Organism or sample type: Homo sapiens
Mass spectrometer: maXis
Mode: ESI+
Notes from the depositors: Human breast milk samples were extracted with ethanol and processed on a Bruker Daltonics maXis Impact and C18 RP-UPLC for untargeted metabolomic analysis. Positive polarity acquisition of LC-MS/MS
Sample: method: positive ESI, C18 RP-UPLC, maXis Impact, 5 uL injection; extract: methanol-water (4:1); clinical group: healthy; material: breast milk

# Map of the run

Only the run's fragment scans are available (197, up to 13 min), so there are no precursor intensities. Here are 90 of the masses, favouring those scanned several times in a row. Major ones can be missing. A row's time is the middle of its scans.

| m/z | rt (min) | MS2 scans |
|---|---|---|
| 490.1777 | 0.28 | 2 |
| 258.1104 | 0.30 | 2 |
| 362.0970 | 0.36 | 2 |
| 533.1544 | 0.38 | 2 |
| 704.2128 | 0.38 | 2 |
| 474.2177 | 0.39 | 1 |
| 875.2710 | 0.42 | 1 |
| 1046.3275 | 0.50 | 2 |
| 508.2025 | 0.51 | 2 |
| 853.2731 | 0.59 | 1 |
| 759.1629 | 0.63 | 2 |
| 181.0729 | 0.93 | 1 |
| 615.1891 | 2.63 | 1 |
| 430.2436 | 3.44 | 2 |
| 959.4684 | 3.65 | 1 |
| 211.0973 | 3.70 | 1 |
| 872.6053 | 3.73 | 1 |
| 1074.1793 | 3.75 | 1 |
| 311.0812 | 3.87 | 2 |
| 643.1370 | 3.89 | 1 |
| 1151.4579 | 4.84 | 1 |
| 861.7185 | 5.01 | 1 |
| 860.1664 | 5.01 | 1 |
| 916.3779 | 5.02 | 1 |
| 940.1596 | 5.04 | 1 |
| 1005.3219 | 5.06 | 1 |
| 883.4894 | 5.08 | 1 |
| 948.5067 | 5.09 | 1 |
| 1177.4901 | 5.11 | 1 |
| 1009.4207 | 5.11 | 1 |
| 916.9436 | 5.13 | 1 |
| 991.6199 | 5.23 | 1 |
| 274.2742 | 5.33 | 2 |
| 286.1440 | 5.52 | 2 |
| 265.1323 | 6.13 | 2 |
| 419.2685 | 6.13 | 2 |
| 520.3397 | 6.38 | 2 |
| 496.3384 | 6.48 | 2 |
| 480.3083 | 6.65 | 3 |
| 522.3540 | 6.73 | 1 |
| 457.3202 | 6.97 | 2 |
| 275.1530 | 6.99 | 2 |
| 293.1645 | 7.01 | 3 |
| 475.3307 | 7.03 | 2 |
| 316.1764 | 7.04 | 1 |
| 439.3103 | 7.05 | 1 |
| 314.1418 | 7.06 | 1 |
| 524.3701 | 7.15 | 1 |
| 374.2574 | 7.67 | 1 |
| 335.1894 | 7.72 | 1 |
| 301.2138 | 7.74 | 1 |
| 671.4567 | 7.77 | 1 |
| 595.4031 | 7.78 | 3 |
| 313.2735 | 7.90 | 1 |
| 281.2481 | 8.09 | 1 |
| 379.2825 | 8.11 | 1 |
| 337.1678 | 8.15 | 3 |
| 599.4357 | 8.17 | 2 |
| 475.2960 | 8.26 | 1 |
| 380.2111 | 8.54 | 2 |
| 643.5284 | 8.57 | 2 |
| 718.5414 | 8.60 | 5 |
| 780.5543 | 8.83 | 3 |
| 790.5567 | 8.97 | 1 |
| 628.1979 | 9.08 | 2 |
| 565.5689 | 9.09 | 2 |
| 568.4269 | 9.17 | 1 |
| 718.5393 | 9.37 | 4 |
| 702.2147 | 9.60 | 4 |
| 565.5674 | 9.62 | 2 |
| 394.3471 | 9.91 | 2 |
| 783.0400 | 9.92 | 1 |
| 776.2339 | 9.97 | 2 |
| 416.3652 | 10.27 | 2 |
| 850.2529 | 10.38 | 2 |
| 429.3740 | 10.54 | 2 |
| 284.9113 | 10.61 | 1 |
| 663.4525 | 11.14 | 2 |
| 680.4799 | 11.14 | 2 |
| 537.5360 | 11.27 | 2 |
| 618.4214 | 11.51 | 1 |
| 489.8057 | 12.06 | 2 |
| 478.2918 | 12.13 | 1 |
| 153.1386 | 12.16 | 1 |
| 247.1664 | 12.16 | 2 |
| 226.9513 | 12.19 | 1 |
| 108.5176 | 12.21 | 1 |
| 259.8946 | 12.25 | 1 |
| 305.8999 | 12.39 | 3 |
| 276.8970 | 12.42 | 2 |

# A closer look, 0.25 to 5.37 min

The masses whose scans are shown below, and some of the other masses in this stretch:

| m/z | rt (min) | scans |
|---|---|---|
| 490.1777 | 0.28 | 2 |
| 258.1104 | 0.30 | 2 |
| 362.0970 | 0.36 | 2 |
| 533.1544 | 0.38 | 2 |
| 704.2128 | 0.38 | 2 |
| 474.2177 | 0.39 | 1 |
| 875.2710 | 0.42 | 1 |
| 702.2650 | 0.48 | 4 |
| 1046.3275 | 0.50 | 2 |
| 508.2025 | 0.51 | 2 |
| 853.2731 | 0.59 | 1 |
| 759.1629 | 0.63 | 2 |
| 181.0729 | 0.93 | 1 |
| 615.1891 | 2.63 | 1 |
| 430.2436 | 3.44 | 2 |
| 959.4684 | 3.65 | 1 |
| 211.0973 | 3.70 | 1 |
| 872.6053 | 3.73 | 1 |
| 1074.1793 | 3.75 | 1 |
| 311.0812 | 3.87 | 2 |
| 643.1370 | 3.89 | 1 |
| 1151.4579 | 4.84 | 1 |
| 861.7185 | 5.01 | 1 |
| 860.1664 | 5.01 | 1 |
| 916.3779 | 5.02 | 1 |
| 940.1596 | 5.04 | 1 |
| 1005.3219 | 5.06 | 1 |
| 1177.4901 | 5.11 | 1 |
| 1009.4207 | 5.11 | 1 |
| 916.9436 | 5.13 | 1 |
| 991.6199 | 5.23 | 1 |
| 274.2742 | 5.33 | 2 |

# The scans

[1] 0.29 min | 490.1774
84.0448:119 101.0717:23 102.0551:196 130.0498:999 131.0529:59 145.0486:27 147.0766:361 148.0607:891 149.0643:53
Likely magnesium adduct ion: MgC17H30N4O11+. Estimated probability 0.56.

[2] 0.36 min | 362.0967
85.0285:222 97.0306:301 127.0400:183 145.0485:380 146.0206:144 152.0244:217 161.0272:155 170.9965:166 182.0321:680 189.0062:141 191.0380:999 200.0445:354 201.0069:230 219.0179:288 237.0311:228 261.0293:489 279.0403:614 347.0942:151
Losses from the precursor: C6H10O5 to 200.0445. Fragments with one fitting formula: 85.0285 C4H5O2+.

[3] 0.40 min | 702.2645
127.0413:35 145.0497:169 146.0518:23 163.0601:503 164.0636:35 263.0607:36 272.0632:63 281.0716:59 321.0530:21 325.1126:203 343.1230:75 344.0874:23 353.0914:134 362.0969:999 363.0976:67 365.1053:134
No confident match or formula.

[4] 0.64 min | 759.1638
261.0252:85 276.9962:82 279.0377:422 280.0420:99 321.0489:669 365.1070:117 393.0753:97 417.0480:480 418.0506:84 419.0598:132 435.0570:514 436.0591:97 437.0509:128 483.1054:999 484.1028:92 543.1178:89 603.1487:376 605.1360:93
Losses from the precursor: C12H20O10 to 435.0570.

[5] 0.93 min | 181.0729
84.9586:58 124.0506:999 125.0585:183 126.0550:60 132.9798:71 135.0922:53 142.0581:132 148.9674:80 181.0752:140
[M+H]+ of C7H8N4O2, probably Theophylline, Cn1c(=O)c2[nH]cnc2n(C)c1=O. Estimated probability 0.76.
Peak assignments: 124.0506 = C5H6N3O+; 125.0585 = C5H7N3O+•
Chance of each structure for C7H8N4O2 [M+H]+: 0.76 Theophylline, Cn1c(=O)c2[nH]cnc2n(C)c1=O; 0.04 Paraxanthine, Cn1c(O)nc2ncn(C)c2c1=O; 0.20 other

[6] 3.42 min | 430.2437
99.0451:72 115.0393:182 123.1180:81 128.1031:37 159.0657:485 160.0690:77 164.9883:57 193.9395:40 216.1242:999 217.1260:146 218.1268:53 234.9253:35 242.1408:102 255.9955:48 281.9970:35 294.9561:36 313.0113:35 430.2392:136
Best ion formula, uncertain: C21H36NO8+. A better scan would help confirm this. Estimated probability 0.80.
Peak assignments: 99.0451 = C5H7O2+; 115.0393 = C5H7O3+; 159.0657 = C7H11O4+; 216.1242 = C10H18NO4+; 430.2392 = precursor

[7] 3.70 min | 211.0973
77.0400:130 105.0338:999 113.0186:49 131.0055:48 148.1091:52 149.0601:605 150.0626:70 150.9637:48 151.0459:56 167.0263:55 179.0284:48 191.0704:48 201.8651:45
[M+H]+ of C11H14O4, probably 2-(2-Hydroxyethoxy)ethyl benzoate, O=C(OCCOCCO)c1ccccc1. Estimated probability 0.70. Likely class: Benzene and substituted derivatives. A better scan would help confirm this.
Peak assignments: 105.0338 = C7H5O+ benzoyl; 149.0601 = C9H9O2+
Chance of each structure for C11H14O4 [M+H]+: 0.70 2-(2-Hydroxyethoxy)ethyl benzoate, O=C(OCCOCCO)c1ccccc1; 0.30 other

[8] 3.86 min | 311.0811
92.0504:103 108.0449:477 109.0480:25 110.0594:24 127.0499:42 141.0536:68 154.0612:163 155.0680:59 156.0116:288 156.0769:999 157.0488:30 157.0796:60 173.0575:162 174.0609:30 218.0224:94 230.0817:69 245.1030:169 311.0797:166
[M+H]+ of C12H14N4O4S, probably Sulfadimethoxine, COc1cc(NS(=O)(=O)c2ccc(N)cc2)nc(OC)n1. Estimated probability 0.78. Likely class: Benzene and substituted derivatives.
Peak assignments: 92.0504 = C6H6N+; 108.0449 = C6H6NO+; 127.0499 = C5H7N2O2+; 154.0612 = C6H8N3O2+; 156.0116 = C6H6NO2S+; 156.0769 = C6H10N3O2+; 218.0224 = C6H8N3O4S+; 245.1030 = C12H13N4O2+; 311.0797 = precursor
Chance of each structure for C12H14N4O4S [M+H]+: 0.78 Sulfadimethoxine, COc1cc(NS(=O)(=O)c2ccc(N)cc2)nc(OC)n1; 0.09 sulphamoprine, COc1cc(OC)nc(NS(=O)(=O)c2ccc(N)cc2)n1; 0.05 Sulfadoxine, COc1ncnc(NS(=O)(=O)c2ccc(N)cc2)c1OC; 0.08 other

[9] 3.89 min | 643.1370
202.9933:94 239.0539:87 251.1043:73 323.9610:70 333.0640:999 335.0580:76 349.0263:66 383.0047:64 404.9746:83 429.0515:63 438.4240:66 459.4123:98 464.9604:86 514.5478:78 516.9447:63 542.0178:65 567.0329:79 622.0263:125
Comes out with scan 8, and the two masses fit one molecule, C12H14N4O4S, as [M+H]+ there and [2M+Na]+ here. The ion is then C24H28N8NaO8S2+.
Peak assignments: 542.0178 = C18H13N7NaO8S2+

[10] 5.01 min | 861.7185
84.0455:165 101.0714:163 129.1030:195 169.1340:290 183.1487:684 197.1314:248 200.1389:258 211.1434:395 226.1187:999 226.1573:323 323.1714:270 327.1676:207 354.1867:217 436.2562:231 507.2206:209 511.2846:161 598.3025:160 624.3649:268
Fragments with one fitting formula: 169.1340 C9H17N2O+, 129.1030 C6H13N2O+, 101.0714 C4H9N2O+.

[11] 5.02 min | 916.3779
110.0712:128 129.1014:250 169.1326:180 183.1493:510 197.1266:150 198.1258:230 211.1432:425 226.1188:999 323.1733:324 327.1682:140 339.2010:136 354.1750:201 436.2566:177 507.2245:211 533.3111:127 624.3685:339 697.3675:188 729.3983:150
Fragments with one fitting formula: 110.0712 C5H8N3+.

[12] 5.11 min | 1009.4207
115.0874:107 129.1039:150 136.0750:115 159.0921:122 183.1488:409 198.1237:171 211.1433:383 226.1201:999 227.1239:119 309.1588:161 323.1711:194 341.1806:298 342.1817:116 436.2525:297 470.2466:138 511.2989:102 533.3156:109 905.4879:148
Fragments with one fitting formula: 159.0921 C10H11N2+, 115.0874 C5H11N2O+.

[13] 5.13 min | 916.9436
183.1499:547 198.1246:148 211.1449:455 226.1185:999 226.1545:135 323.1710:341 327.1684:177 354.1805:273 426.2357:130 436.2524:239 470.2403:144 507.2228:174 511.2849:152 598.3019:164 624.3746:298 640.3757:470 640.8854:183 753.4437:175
No annotation.

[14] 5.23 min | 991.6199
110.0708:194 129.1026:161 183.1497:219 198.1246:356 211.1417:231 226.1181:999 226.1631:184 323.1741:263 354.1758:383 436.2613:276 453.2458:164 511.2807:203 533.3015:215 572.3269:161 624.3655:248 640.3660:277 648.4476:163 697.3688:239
Fragments with one fitting formula: 129.1026 C6H13N2O+, 110.0708 C5H8N3+. Commonly read as 110.0708 (histidine immonium), though other structures fit.

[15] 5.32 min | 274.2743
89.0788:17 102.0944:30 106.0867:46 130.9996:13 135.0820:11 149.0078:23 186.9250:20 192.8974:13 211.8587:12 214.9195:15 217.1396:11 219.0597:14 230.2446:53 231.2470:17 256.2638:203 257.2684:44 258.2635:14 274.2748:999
Ion C16H36NO2+, likely [M+H]+ of C16H35NO2; structure open. Estimated probability 0.81.
Peak assignments: 106.0867 = C4H12NO2+; 256.2638 = C16H34NO+; 274.2748 = precursor
Chance of each structure: 0.09 Lauryldiethanolamine, CCCCCCCCCCCCN(CCO)CCO as [M+H]+; 0.06 Palmitic acid, CCCCCCCCCCCCCCCC(=O)O as [M+NH4]+; 0.85 other

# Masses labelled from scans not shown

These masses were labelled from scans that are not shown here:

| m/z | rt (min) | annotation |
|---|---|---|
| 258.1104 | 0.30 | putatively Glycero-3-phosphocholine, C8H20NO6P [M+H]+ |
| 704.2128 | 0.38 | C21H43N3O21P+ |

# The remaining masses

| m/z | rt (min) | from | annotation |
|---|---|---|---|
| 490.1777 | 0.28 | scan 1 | probably a magnesium adduct ion |
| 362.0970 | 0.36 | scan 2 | unassigned |
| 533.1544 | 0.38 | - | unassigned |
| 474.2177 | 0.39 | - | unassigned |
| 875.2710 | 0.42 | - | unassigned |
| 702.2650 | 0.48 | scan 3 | unassigned |
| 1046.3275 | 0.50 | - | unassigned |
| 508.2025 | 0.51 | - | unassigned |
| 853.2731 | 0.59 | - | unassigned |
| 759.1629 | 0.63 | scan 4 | unassigned |
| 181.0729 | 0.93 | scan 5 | likely Theophylline, C7H8N4O2 [M+H]+ |
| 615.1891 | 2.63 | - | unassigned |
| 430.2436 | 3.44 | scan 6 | tentatively C21H36NO8+ |
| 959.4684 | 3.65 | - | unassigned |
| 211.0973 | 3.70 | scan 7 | likely 2-(2-Hydroxyethoxy)ethyl benzoate, C11H14O4 [M+H]+, usually a lab contaminant |
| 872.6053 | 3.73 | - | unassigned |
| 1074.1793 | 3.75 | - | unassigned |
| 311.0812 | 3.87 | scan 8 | likely Sulfadimethoxine, C12H14N4O4S [M+H]+, often an added standard |
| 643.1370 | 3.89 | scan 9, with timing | probably [2M+Na]+ of the molecule that gives 311.0812 (likely Sulfadimethoxine), often an added standard |
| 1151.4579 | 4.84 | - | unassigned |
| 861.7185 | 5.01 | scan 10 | unassigned |
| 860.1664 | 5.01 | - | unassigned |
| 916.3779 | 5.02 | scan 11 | unassigned |
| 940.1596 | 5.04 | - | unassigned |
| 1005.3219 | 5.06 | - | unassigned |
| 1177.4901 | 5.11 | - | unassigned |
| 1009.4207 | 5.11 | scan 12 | unassigned |
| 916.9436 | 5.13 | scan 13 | unassigned |
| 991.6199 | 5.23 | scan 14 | unassigned |
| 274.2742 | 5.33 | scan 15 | probably C16H35NO2 [M+H]+ |

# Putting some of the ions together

- At 3.87 min, 2 masses probably come from one molecule, likely Sulfadimethoxine (C12H14N4O4S), often an added standard: 311.0812 [M+H]+ and 643.1370 [2M+Na]+.